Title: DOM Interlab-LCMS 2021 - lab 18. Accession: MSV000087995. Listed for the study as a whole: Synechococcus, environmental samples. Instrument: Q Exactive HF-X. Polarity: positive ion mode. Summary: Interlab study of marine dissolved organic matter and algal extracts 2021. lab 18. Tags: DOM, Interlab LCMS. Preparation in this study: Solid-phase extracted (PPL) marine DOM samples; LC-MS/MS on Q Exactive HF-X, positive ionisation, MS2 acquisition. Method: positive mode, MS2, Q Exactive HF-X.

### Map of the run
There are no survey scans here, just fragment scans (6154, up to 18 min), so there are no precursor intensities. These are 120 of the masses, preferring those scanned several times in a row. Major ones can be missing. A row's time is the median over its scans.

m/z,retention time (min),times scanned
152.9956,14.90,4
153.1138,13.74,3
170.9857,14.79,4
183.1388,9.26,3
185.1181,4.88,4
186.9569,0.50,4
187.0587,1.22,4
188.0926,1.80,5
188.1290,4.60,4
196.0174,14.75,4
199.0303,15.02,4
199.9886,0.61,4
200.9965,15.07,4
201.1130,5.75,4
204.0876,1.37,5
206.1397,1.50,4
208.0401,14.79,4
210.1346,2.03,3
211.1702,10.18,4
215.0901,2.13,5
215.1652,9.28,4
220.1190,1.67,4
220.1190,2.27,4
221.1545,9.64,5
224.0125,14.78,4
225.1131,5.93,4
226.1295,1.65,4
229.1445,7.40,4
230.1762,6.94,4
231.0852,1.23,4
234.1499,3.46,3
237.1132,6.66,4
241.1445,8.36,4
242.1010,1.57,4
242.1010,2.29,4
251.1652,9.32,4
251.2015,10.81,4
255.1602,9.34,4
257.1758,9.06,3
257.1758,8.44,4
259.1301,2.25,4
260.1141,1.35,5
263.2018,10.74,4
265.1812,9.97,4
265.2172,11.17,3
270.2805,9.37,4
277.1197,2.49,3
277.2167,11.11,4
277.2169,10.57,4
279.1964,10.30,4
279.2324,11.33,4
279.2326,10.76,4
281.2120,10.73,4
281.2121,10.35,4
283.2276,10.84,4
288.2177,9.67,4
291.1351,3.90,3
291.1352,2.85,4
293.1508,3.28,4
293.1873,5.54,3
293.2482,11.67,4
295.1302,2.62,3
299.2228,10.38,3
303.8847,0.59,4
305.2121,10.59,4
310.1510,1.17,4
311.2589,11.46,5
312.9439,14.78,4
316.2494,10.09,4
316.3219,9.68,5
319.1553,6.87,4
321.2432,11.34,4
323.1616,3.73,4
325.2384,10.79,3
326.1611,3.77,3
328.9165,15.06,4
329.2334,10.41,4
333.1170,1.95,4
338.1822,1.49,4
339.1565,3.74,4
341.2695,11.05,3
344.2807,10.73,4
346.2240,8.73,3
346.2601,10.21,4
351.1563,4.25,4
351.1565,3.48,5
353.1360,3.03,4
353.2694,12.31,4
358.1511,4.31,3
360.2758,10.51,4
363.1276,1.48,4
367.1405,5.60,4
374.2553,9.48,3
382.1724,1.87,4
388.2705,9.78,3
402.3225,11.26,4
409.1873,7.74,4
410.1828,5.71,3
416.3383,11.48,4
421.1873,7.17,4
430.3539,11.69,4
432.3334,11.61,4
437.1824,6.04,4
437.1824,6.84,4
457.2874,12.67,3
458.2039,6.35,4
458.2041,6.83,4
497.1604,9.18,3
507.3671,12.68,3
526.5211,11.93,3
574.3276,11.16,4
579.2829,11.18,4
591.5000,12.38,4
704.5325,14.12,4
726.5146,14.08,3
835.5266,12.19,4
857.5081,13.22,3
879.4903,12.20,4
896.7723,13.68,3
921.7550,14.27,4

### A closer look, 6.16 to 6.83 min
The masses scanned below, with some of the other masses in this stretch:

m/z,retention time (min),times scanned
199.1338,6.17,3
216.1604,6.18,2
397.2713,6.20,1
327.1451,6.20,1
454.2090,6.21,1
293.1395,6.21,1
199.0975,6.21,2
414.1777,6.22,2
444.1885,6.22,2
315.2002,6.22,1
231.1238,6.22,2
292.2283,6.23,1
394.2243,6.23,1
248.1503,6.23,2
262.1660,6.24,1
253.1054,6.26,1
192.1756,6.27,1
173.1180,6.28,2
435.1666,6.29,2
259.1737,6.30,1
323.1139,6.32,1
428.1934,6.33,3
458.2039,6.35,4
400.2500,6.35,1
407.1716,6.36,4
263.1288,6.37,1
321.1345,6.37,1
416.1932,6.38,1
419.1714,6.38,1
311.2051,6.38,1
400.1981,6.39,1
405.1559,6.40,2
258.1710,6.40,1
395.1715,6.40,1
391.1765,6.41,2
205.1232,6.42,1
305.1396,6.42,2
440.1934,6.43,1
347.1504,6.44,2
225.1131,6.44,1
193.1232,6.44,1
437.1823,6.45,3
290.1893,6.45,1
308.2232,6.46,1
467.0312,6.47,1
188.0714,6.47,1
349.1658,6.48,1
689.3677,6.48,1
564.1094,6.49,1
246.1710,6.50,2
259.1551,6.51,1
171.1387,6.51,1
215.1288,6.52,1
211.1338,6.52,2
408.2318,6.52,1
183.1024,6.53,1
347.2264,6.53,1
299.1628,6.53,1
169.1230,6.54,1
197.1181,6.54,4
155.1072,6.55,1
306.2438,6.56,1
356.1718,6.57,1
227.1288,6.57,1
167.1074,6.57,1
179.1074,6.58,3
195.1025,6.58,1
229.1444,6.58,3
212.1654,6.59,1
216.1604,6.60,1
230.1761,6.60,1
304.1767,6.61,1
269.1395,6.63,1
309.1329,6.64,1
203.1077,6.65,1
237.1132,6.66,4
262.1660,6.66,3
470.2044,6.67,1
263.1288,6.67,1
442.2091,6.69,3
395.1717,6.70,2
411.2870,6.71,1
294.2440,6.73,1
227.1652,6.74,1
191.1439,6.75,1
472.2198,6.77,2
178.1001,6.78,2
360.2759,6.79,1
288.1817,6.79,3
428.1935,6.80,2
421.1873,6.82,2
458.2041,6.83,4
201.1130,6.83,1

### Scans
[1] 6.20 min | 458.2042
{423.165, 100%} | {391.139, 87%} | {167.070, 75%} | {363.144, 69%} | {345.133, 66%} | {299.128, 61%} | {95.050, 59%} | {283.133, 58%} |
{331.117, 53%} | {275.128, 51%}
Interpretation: Best ion formula, uncertain: C21H32NO10+. This scan alone may not settle the call.
Assigned peaks:
- m/z 423.165 C21H27O9+ loss of H2O + NH3
- m/z 391.139 C20H23O8+
- m/z 363.144 C19H23O7+
- m/z 345.133 C19H21O6+
- m/z 331.117 C18H19O6+
- m/z 299.128 C18H19O4+
- m/z 283.133 C18H19O3+
- m/z 275.128 C16H19O4+
- m/z 167.070 C9H11O3+
- m/z 95.050 C6H7O+

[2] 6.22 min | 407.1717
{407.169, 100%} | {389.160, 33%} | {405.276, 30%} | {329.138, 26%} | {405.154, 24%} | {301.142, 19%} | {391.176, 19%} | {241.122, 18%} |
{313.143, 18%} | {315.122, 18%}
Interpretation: Likely formula C21H26O8 ([M+H]+, ion C21H27O8+).
Assigned peaks:
- m/z 407.169 C21H27O8+ (precursor)
- m/z 389.160 C21H25O7+ loss of H2O
- m/z 329.138 C19H21O5+ loss of C2H6O3
- m/z 315.122 C18H19O5+ loss of C3H8O3
- m/z 313.143 C19H21O4+ loss of C2H6O4
- m/z 301.142 C18H21O4+
- m/z 241.122 C16H17O2+

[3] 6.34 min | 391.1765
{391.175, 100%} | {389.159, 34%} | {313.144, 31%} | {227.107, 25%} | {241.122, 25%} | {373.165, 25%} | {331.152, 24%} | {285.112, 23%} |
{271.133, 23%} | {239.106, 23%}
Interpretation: Composition C21H27O7+; not identified further. Possibly formed in the source.
Assigned peaks:
- m/z 391.175 C21H27O7+ (precursor)
- m/z 373.165 C21H25O6+ loss of H2O
- m/z 313.144 C19H21O4+ loss of C2H6O3
- m/z 285.112 C17H17O4+
- m/z 271.133 C17H19O3+
- m/z 241.122 C16H17O2+
- m/z 239.106 C16H15O2+
- m/z 227.107 C15H15O2+

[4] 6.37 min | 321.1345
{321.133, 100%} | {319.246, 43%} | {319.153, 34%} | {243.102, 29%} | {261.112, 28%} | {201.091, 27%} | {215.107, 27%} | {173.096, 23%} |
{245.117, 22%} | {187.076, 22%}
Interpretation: Likely formula C17H20O6 ([M+H]+, ion C17H21O6+).
Assigned peaks:
- m/z 321.133 C17H21O6+ (precursor)
- m/z 261.112 C15H17O4+ loss of C2H4O2
- m/z 245.117 C15H17O3+ loss of C2H4O3
- m/z 243.102 C15H15O3+ loss of C2H6O3
- m/z 215.107 C14H15O2+
- m/z 201.091 C13H13O2+
- m/z 187.076 C12H11O2+
- m/z 173.096 C12H13O+

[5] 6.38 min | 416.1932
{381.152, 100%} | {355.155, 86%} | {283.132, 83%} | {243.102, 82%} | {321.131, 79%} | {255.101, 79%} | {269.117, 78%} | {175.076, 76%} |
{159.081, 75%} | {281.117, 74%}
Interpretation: Best ion formula, uncertain: C19H30NO9+. This ion alone may not settle the call.
Assigned peaks:
- m/z 283.132 C18H19O3+
- m/z 281.117 C18H17O3+
- m/z 269.117 C17H17O3+
- m/z 255.101 C16H15O3+
- m/z 175.076 C11H11O2+
- m/z 159.081 C11H11O+

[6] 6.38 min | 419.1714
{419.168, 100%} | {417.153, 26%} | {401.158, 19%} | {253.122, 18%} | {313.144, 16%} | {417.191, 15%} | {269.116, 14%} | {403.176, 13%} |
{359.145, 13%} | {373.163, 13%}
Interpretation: Likely formula C22H26O8 ([M+H]+, ion C22H27O8+).
Assigned peaks:
- m/z 419.168 C22H27O8+ (precursor)
- m/z 401.158 C22H25O7+ loss of H2O
- m/z 313.144 C19H21O4+
- m/z 269.116 C17H17O3+
- m/z 253.122 C17H17O2+

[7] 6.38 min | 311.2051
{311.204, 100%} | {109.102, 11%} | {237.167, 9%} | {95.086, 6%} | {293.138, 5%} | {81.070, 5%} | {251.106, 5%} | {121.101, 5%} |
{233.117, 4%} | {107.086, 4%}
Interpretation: By mass alone: 109.102 C8H13+, 107.086 C8H11+, 95.086 C7H11+, 81.070 C6H9+. Candidate ion formulas, none certain: C18H31O2S+ 0.21.

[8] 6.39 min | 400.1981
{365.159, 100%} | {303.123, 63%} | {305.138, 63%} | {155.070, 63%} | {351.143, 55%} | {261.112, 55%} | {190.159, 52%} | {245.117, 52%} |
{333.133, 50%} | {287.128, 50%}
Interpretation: Best ion formula, uncertain: C19H30NO8+.
Assigned peaks:
- m/z 365.159 C19H25O7+ loss of H2O + NH3
- m/z 351.143 C18H23O7+
- m/z 333.133 C18H21O6+
- m/z 305.138 C17H21O5+
- m/z 303.123 C17H19O5+
- m/z 287.128 C17H19O4+
- m/z 190.159 C13H20N+
- m/z 155.070 C8H11O3+

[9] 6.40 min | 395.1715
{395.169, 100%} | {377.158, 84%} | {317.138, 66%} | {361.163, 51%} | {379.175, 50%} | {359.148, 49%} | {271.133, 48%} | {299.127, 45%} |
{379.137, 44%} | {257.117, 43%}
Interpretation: Best ion formula, uncertain: C20H27O8+.
Assigned peaks:
- m/z 395.169 C20H27O8+ (precursor)
- m/z 359.148 C20H23O6+ loss of 2 H2O
- m/z 317.138 C18H21O5+ loss of C2H6O3
- m/z 299.127 C18H19O4+
- m/z 271.133 C17H19O3+
- m/z 257.117 C16H17O3+

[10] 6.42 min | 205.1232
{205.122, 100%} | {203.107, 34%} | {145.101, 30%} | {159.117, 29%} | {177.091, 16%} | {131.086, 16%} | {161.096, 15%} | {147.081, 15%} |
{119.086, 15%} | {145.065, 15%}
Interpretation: Composition C13H17O2+; not identified further.
Assigned peaks:
- m/z 205.122 C13H17O2+ (precursor)
- m/z 177.091 C11H13O2+ loss of C2H4
- m/z 161.096 C11H13O+ loss of C2H4O
- m/z 159.117 C12H15+ loss of CH2O2
- m/z 147.081 C10H11O+ loss of C3H6O
- m/z 145.101 C11H13+ loss of C2H4O2
- m/z 145.065 C10H9O+ loss of C3H8O
- m/z 131.086 C10H11+ loss of C3H6O2
- m/z 119.086 C9H11+ loss of C4H6O2

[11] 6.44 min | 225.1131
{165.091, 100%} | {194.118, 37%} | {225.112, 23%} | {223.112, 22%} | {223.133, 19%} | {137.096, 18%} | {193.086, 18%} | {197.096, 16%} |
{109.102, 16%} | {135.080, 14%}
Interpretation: Composition C12H17O4+; not identified further.
Assigned peaks:
- m/z 225.112 C12H17O4+ (precursor)
- m/z 193.086 C11H13O3+ loss of CH4O
- m/z 165.091 C10H13O2+ loss of C2H4O2
- m/z 137.096 C9H13O+ loss of C3H4O3
- m/z 135.080 C9H11O+ loss of C3H6O3
- m/z 109.102 C8H13+
Possible structures for C12H16O4 [M+H]+ (probability):
- 0.20 CC(=O)OC1CC2C(=O)C(=O)C1(C)C2(C)C
- 0.08 CC(=O)OC1C2(C)CC(C(=O)C2=O)C1(C)C
- 0.04 CC(=O)OC1CC2(C)C(=O)C(=O)C1C2(C)C
- 0.68 other

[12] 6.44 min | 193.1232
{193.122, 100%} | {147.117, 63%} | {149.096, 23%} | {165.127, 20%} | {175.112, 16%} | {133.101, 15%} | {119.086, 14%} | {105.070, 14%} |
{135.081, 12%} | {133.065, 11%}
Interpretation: Composition C12H17O2+; not identified further.
Assigned peaks:
- m/z 193.122 C12H17O2+ (precursor)
- m/z 175.112 C12H15O+ loss of H2O
- m/z 165.127 C11H17O+ loss of CO
- m/z 149.096 C10H13O+ loss of C2H4O
- m/z 147.117 C11H15+ loss of CH2O2
- m/z 135.081 C9H11O+ loss of C3H6O
- m/z 133.101 C10H13+ loss of C2H4O2
- m/z 133.065 C9H9O+ loss of C3H8O
- m/z 119.086 C9H11+ loss of C3H6O2
- m/z 105.070 C8H9+ loss of C4H8O2

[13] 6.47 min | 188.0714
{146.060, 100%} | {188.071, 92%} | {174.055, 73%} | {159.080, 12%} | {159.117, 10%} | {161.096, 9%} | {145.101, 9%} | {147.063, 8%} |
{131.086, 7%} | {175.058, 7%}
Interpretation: Best ion formula, uncertain: C11H10NO2+. The call may need more than this one scan.
Assigned peaks:
- m/z 188.071 C11H10NO2+ (precursor)
- m/z 174.055 C10H8NO2+ loss of CH2
- m/z 146.060 C9H8NO+ loss of C2H2O

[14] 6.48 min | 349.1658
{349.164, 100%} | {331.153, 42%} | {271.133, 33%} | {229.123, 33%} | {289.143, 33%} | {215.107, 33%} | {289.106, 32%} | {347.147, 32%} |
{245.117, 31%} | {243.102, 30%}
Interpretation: Composition C19H25O6+; not identified further.
Assigned peaks:
- m/z 349.164 C19H25O6+ (precursor)
- m/z 331.153 C19H23O5+ loss of H2O
- m/z 289.143 C17H21O4+ loss of C2H4O2
- m/z 289.106 C16H17O5+ loss of C3H8O
- m/z 271.133 C17H19O3+ loss of C2H6O3
- m/z 245.117 C15H17O3+
- m/z 243.102 C15H15O3+
- m/z 229.123 C15H17O2+
- m/z 215.107 C14H15O2+

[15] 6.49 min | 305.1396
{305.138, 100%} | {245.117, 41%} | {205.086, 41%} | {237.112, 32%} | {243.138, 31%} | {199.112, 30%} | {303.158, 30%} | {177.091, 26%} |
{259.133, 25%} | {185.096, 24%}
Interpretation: Composition C17H21O5+; not identified further.
Assigned peaks:
- m/z 305.138 C17H21O5+ (precursor)
- m/z 259.133 C16H19O3+ loss of CH2O2
- m/z 245.117 C15H17O3+ loss of C2H4O2
- m/z 243.138 C16H19O2+ loss of CH2O3
- m/z 237.112 C13H17O4+ loss of C4H4O
- m/z 205.086 C12H13O3+
- m/z 199.112 C14H15O+
- m/z 185.096 C13H13O+
- m/z 177.091 C11H13O2+

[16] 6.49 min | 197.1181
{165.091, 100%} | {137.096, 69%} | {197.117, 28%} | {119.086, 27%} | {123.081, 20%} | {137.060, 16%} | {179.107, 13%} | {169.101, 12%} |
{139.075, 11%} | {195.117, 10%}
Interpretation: Composition C11H17O3+; not identified further.
Assigned peaks:
- m/z 197.117 C11H17O3+ (precursor)
- m/z 179.107 C11H15O2+ loss of H2O
- m/z 165.091 C10H13O2+ loss of CH4O
- m/z 139.075 C8H11O2+ loss of C3H6O
- m/z 137.096 C9H13O+ loss of C2H4O2
- m/z 137.060 C8H9O2+ loss of C3H8O
- m/z 123.081 C8H11O+ loss of C3H6O2
- m/z 119.086 C9H11+ loss of C2H6O3

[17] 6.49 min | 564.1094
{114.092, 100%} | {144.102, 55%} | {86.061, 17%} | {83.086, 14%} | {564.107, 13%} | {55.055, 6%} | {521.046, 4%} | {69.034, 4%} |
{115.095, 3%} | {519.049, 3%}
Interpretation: By mass alone: 86.061 C4H8NO+, 83.086 C6H11+, 55.055 C4H7+.

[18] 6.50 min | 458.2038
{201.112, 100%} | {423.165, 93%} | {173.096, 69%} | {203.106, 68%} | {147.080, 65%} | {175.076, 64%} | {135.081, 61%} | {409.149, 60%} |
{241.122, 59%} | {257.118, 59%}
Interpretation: Best ion formula, uncertain: C21H32NO10+.
Assigned peaks:
- m/z 423.165 C21H27O9+ loss of H2O + NH3
- m/z 409.149 C20H25O9+
- m/z 241.122 C16H17O2+
- m/z 203.106 C13H15O2+
- m/z 201.112 C10H17O4+
- m/z 175.076 C11H11O2+
- m/z 173.096 C12H13O+
- m/z 147.080 C10H11O+
- m/z 135.081 C9H11O+

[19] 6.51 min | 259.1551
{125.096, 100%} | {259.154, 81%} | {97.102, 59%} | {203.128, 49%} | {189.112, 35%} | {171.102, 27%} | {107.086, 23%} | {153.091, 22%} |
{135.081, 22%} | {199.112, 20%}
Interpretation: Composition C13H23O5+; not identified further.
Assigned peaks:
- m/z 259.154 C13H23O5+ (precursor)
- m/z 203.128 C10H19O4+ loss of C3H4O
- m/z 189.112 C9H17O4+ loss of C4H6O
- m/z 171.102 C9H15O3+ loss of C4H8O2
- m/z 153.091 C9H13O2+
- m/z 135.081 C9H11O+
- m/z 125.096 C8H13O+
- m/z 107.086 C8H11+
- m/z 97.102 C7H13+

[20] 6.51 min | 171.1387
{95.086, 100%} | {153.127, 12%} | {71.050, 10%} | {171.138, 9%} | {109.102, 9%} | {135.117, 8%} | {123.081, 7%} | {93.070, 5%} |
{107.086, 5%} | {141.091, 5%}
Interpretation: Likely formula C10H18O2 ([M+H]+, ion C10H19O2+).
Assigned peaks:
- m/z 171.138 C10H19O2+ (precursor)
- m/z 153.127 C10H17O+ loss of H2O
- m/z 141.091 C8H13O2+ loss of C2H6
- m/z 135.117 C10H15+ loss of 2 H2O
- m/z 123.081 C8H11O+
- m/z 109.102 C8H13+ loss of C2H6O2
- m/z 107.086 C8H11+
- m/z 95.086 C7H11+ loss of C3H8O2
- m/z 93.070 C7H9+
- m/z 71.050 C4H7O+

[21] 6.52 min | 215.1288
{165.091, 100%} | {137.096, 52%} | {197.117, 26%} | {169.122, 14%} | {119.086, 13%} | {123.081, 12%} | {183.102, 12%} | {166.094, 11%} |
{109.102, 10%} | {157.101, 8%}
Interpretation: Composition C11H19O4+; not identified further.
Assigned peaks:
- m/z 197.117 C11H17O3+ loss of H2O
- m/z 183.102 C10H15O3+ loss of CH4O
- m/z 169.122 C10H17O2+ loss of CH2O2
- m/z 165.091 C10H13O2+
- m/z 137.096 C9H13O+ loss of C2H6O3
- m/z 123.081 C8H11O+ loss of C3H8O3
- m/z 119.086 C9H11+
- m/z 109.102 C8H13+

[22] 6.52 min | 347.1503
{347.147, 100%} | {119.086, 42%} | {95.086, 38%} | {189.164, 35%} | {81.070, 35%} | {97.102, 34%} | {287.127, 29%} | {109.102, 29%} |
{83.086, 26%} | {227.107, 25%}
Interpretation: Composition C19H23O6+; not identified further.
Assigned peaks:
- m/z 347.147 C19H23O6+ (precursor)
- m/z 287.127 C17H19O4+ loss of C2H4O2
- m/z 227.107 C15H15O2+
- m/z 119.086 C9H11+
- m/z 109.102 C8H13+
- m/z 97.102 C7H13+
- m/z 95.086 C7H11+
- m/z 83.086 C6H11+
- m/z 81.070 C6H9+

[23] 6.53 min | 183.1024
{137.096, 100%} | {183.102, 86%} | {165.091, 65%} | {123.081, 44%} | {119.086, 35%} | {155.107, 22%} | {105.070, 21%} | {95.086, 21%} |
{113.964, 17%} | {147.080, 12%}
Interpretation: Composition C10H15O3+; not identified further.
Assigned peaks:
- m/z 183.102 C10H15O3+ (precursor)
- m/z 165.091 C10H13O2+ loss of H2O
- m/z 155.107 C9H15O2+ loss of CO
- m/z 147.080 C10H11O+ loss of 2 H2O
- m/z 137.096 C9H13O+ loss of CH2O2
- m/z 123.081 C8H11O+ loss of C2H4O2
- m/z 119.086 C9H11+ loss of CH2O2 + H2O
- m/z 105.070 C8H9+ loss of C2H6O3
- m/z 95.086 C7H11+ loss of C3H4O3

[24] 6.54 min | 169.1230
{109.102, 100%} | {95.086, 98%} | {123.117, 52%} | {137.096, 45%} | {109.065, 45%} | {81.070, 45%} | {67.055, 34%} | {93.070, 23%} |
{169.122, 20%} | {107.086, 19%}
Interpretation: Composition C10H17O2+; not identified further.
Assigned peaks:
- m/z 169.122 C10H17O2+ (precursor)
- m/z 137.096 C9H13O+ loss of CH4O
- m/z 123.117 C9H15+ loss of CH2O2
- m/z 109.102 C8H13+ loss of C2H4O2
- m/z 109.065 C7H9O+ loss of C3H8O
- m/z 107.086 C8H11+ loss of C2H6O2
- m/z 95.086 C7H11+ loss of C3H6O2
- m/z 93.070 C7H9+ loss of C3H8O2
- m/z 81.070 C6H9+ loss of C4H8O2
- m/z 67.055 C5H7+

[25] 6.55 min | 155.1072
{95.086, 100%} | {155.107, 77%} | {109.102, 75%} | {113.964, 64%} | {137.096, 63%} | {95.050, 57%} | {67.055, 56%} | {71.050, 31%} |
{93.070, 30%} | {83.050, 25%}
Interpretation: Composition C9H15O2+; not identified further.
Assigned peaks:
- m/z 155.107 C9H15O2+ (precursor)
- m/z 137.096 C9H13O+ loss of H2O
- m/z 109.102 C8H13+ loss of CH2O2
- m/z 95.086 C7H11+ loss of C2H4O2
- m/z 95.050 C6H7O+ loss of C3H8O
- m/z 93.070 C7H9+ loss of C2H6O2
- m/z 83.050 C5H7O+ loss of C4H8O
- m/z 71.050 C4H7O+ loss of C5H8O
- m/z 67.055 C5H7+ loss of C4H8O2

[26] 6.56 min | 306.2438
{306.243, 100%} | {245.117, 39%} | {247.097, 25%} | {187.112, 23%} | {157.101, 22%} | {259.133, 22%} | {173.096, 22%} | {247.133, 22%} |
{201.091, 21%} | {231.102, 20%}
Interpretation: Best ion formula, uncertain: C19H32NO2+. Some main peaks are unassigned, so the spectrum may be mixed.

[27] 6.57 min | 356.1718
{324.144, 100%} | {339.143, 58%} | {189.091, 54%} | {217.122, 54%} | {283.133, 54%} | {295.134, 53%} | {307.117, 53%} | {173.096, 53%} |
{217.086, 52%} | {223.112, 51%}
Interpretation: Composition C17H26NO7+; not identified further.
Assigned peaks:
- m/z 339.143 C17H23O7+ loss of NH3
- m/z 324.144 C16H22NO6+ loss of CH4O
- m/z 307.117 C16H19O6+
- m/z 223.112 C16H15O+
- m/z 217.122 C14H17O2+
- m/z 189.091 C12H13O2+
- m/z 173.096 C12H13O+

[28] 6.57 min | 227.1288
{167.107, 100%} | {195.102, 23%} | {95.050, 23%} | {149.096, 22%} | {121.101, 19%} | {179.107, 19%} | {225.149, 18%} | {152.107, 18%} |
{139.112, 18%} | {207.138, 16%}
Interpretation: Composition C12H19O4+; not identified further.
Assigned peaks:
- m/z 195.102 C11H15O3+ loss of CH4O
- m/z 179.107 C11H15O2+ loss of CH4O2
- m/z 167.107 C10H15O2+ loss of C2H4O2
- m/z 149.096 C10H13O+ loss of C2H6O3
- m/z 139.112 C9H15O+ loss of C3H4O3
- m/z 95.050 C6H7O+

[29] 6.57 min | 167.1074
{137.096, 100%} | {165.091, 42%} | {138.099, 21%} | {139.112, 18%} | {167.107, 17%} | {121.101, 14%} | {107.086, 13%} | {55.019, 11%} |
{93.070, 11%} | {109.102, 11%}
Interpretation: Likely formula C10H14O2 ([M+H]+, ion C10H15O2+).
Assigned peaks:
- m/z 167.107 C10H15O2+ (precursor)
- m/z 139.112 C9H15O+ loss of CO
- m/z 137.096 C9H13O+ loss of CH2O
- m/z 109.102 C8H13+ loss of C2H2O2
- m/z 107.086 C8H11+ loss of C2H4O2
- m/z 93.070 C7H9+ loss of C3H6O2
- m/z 55.019 C3H3O+

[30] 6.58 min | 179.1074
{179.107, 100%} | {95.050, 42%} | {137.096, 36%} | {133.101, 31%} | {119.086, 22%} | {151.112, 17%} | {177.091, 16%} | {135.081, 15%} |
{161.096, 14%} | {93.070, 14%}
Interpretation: Composition C11H15O2+; not identified further.
Assigned peaks:
- m/z 179.107 C11H15O2+ (precursor)
- m/z 161.096 C11H13O+ loss of H2O
- m/z 151.112 C10H15O+ loss of CO
- m/z 137.096 C9H13O+ loss of C2H2O
- m/z 135.081 C9H11O+ loss of C2H4O
- m/z 133.101 C10H13+ loss of CH2O2
- m/z 119.086 C9H11+ loss of C2H4O2
- m/z 95.050 C6H7O+ loss of C5H8O
- m/z 93.070 C7H9+ loss of C4H6O2

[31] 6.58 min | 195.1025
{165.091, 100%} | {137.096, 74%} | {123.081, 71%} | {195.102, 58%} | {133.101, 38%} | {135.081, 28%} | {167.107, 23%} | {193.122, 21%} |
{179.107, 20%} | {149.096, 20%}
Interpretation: Composition C11H15O3+; not identified further.
Assigned peaks:
- m/z 195.102 C11H15O3+ (precursor)
- m/z 167.107 C10H15O2+ loss of CO
- m/z 165.091 C10H13O2+ loss of CH2O
- m/z 149.096 C10H13O+ loss of CH2O2
- m/z 137.096 C9H13O+ loss of C2H2O2
- m/z 135.081 C9H11O+ loss of C2H4O2
- m/z 133.101 C10H13+ loss of CH2O3
- m/z 123.081 C8H11O+ loss of C3H4O2

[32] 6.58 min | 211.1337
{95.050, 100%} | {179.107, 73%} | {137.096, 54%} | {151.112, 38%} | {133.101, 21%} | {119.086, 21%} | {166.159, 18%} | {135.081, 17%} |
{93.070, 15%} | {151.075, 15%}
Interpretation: Level 3: related to the [M+H]+ ion of Methyl jasmonate, CCC=CCC1C(=O)CCC1CC(=O)OC, with -CH2 (-14.0157 Da). That gives C12H18O3 ([M+H]+). The scaffold is a hypothesis.
Assigned peaks:
- m/z 179.107 C11H15O2+ loss of CH4O
- m/z 151.112 C10H15O+ loss of C2H4O2
- m/z 151.075 C9H11O2+ loss of C3H8O
- m/z 137.096 C9H13O+ loss of C3H6O2
- m/z 135.081 C9H11O+ loss of C3H8O2
- m/z 133.101 C10H13+ loss of C2H6O3
- m/z 119.086 C9H11+ loss of C3H8O3
- m/z 95.050 C6H7O+
- m/z 93.070 C7H9+

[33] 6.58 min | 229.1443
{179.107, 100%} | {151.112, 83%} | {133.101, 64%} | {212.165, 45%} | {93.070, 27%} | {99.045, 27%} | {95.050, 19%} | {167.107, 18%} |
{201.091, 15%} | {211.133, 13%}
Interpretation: Likely formula C12H20O4 ([M+H]+, ion C12H21O4+).
Assigned peaks:
- m/z 211.133 C12H19O3+ loss of H2O
- m/z 179.107 C11H15O2+
- m/z 167.107 C10H15O2+ loss of C2H6O2
- m/z 151.112 C10H15O+ loss of C2H6O3
- m/z 133.101 C10H13+
- m/z 99.045 C5H7O2+
- m/z 95.050 C6H7O+
- m/z 93.070 C7H9+

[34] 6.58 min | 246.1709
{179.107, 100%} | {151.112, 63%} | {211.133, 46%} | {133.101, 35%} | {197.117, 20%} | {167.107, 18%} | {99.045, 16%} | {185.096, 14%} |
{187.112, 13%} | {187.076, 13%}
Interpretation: Likely formula C12H20O4 ([M+NH4]+, ion C12H24NO4+).
Assigned peaks:
- m/z 211.133 C12H19O3+ loss of H2O + NH3
- m/z 197.117 C11H17O3+
- m/z 179.107 C11H15O2+
- m/z 167.107 C10H15O2+
- m/z 151.112 C10H15O+
- m/z 133.101 C10H13+
- m/z 99.045 C5H7O2+

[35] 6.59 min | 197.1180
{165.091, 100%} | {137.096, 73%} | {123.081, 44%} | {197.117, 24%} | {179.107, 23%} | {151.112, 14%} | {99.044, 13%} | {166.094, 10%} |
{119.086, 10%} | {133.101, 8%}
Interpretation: Level 3: related to the [M+H]+ ion of Methyl jasmonate, CCC=CCC1C(=O)CCC1CC(=O)OC, with -C2H4 (-28.0313 Da). That gives C11H16O3 ([M+H]+). The link is tentative.
Assigned peaks:
- m/z 197.117 C11H17O3+ (precursor)
- m/z 179.107 C11H15O2+ loss of H2O
- m/z 165.091 C10H13O2+ loss of CH4O
- m/z 151.112 C10H15O+ loss of CH2O2
- m/z 137.096 C9H13O+ loss of C2H4O2
- m/z 133.101 C10H13+ loss of CH2O2 + H2O
- m/z 123.081 C8H11O+ loss of C3H6O2
- m/z 119.086 C9H11+ loss of C2H6O3

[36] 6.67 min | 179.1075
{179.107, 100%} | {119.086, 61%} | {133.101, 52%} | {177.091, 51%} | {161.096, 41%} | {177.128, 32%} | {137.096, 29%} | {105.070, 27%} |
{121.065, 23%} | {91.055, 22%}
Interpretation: Composition C11H15O2+; not identified further.
Assigned peaks:
- m/z 179.107 C11H15O2+ (precursor)
- m/z 161.096 C11H13O+ loss of H2O
- m/z 137.096 C9H13O+ loss of C2H2O
- m/z 133.101 C10H13+ loss of CH2O2
- m/z 121.065 C8H9O+ loss of C3H6O
- m/z 119.086 C9H11+ loss of C2H4O2
- m/z 105.070 C8H9+ loss of C3H6O2
- m/z 91.055 C7H7+ loss of C4H8O2

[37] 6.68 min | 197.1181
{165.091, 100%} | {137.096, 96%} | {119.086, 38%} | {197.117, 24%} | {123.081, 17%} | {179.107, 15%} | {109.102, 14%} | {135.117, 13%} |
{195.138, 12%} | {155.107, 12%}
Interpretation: Composition C11H17O3+; not identified further.
Assigned peaks:
- m/z 197.117 C11H17O3+ (precursor)
- m/z 179.107 C11H15O2+ loss of H2O
- m/z 165.091 C10H13O2+ loss of CH4O
- m/z 155.107 C9H15O2+ loss of C2H2O
- m/z 137.096 C9H13O+ loss of C2H4O2
- m/z 135.117 C10H15+ loss of CH2O3
- m/z 123.081 C8H11O+ loss of C3H6O2
- m/z 119.086 C9H11+ loss of C2H6O3
- m/z 109.102 C8H13+ loss of C3H4O3

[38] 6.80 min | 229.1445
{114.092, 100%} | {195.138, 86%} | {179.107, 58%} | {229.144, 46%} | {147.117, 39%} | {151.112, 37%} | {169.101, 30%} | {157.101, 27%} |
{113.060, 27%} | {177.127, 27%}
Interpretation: Likely formula C12H20O4 ([M+H]+, ion C12H21O4+).

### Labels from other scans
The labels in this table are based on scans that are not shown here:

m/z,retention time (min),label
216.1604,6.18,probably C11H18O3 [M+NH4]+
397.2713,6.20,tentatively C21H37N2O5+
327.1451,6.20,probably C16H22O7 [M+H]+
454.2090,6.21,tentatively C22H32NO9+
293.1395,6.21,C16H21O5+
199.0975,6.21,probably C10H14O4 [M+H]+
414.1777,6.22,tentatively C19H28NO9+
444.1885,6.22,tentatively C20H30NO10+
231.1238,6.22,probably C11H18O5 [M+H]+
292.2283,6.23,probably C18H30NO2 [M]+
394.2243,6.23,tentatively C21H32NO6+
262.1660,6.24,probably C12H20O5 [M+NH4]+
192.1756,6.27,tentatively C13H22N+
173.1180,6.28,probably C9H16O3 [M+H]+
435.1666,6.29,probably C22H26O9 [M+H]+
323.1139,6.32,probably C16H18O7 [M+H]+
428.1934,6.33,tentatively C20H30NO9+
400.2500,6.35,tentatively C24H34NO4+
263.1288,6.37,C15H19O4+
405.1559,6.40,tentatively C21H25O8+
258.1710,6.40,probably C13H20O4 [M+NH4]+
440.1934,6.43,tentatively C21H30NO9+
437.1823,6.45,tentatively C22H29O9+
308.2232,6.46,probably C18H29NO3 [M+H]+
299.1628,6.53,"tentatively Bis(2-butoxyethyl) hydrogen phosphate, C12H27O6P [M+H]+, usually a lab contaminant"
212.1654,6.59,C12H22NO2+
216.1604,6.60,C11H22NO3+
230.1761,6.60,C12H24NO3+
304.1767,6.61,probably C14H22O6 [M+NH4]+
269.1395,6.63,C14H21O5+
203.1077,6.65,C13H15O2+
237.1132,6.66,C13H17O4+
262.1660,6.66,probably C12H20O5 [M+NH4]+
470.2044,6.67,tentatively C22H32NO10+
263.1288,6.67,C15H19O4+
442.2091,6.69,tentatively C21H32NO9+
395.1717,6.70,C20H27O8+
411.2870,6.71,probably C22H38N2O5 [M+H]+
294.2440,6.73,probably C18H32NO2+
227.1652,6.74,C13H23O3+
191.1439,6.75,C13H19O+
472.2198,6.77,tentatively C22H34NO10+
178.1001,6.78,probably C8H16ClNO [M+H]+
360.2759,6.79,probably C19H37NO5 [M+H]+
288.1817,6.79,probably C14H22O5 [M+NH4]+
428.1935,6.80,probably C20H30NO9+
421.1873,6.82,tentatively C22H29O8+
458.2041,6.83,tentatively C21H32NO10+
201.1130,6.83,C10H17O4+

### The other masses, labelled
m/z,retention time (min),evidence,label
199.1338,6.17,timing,probably [M+H]+ of the molecule that gives 216.1604 (C11H18O3)
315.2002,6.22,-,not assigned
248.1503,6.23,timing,probably [M+NH4]+ of the molecule that gives 231.1238 (C11H18O5)
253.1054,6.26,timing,probably [M+Na]+ of the molecule that gives 231.1238 (C11H18O5)
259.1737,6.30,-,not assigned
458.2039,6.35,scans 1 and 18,tentatively C21H32NO10+
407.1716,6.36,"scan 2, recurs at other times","probably C21H26O8 [M+H]+ (perhaps background, or a peak's tail)"
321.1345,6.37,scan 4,probably C17H20O6 [M+H]+
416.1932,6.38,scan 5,tentatively C19H30NO9+
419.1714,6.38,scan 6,probably C22H26O8 [M+H]+
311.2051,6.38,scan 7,not assigned
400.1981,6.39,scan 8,tentatively C19H30NO8+
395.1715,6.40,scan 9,tentatively C20H27O8+
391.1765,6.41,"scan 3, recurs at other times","C21H27O7+ (perhaps background, or a peak's tail)"
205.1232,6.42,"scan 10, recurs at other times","C13H17O2+ (perhaps background, or a peak's tail)"
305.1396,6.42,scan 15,C17H21O5+
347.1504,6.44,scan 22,C19H23O6+
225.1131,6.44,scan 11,C12H17O4+
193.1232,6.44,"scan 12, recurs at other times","C12H17O2+ (perhaps background, or a peak's tail)"
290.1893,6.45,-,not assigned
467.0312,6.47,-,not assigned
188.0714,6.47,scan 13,tentatively C11H10NO2+
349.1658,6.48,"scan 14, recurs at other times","C19H25O6+ (perhaps background, or a peak's tail)"
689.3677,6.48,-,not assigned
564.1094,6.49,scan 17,not assigned
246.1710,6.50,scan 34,probably C12H20O4 [M+NH4]+
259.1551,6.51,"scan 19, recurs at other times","C13H23O5+ (perhaps background, or a peak's tail)"
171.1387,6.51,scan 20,probably C10H18O2 [M+H]+
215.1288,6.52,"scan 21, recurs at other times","C11H19O4+ (perhaps background, or a peak's tail)"
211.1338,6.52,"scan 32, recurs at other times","probably C12H18O3 [M+H]+ (perhaps background, or a peak's tail)"
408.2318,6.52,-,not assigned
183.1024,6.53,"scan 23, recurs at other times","C10H15O3+ (perhaps background, or a peak's tail)"
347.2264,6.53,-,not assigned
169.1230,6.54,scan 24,C10H17O2+
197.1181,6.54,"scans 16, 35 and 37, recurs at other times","probably C11H16O3 [M+H]+ (perhaps background, or a peak's tail)"
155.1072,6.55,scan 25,C9H15O2+
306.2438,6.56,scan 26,tentatively C19H32NO2+ (the spectrum may be mixed)
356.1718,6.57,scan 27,C17H26NO7+
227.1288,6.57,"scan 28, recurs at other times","C12H19O4+ (perhaps background, or a peak's tail)"
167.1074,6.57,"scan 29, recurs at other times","probably C10H14O2 [M+H]+ (perhaps background, or a peak's tail)"
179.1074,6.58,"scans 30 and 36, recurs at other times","C11H15O2+ (perhaps background, or a peak's tail)"
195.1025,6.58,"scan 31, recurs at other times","C11H15O3+ (perhaps background, or a peak's tail)"
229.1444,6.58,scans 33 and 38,probably C12H20O4 [M+H]+
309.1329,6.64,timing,probably [M+Na]+ of the molecule that gives 304.1767 (C14H22O6)

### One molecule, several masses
- At 6.18 min, 2 masses probably come from one molecule, C11H18O3: 216.1604 [M+NH4]+ and 199.1338 [M+H]+.
- At 6.22 min, 3 masses probably come from one molecule, C11H18O5: 231.1238 [M+H]+, 253.1054 [M+Na]+ and 248.1503 [M+NH4]+.
- At 6.61 min, 2 masses probably come from one molecule, C14H22O6: 304.1767 [M+NH4]+ and 309.1329 [M+Na]+.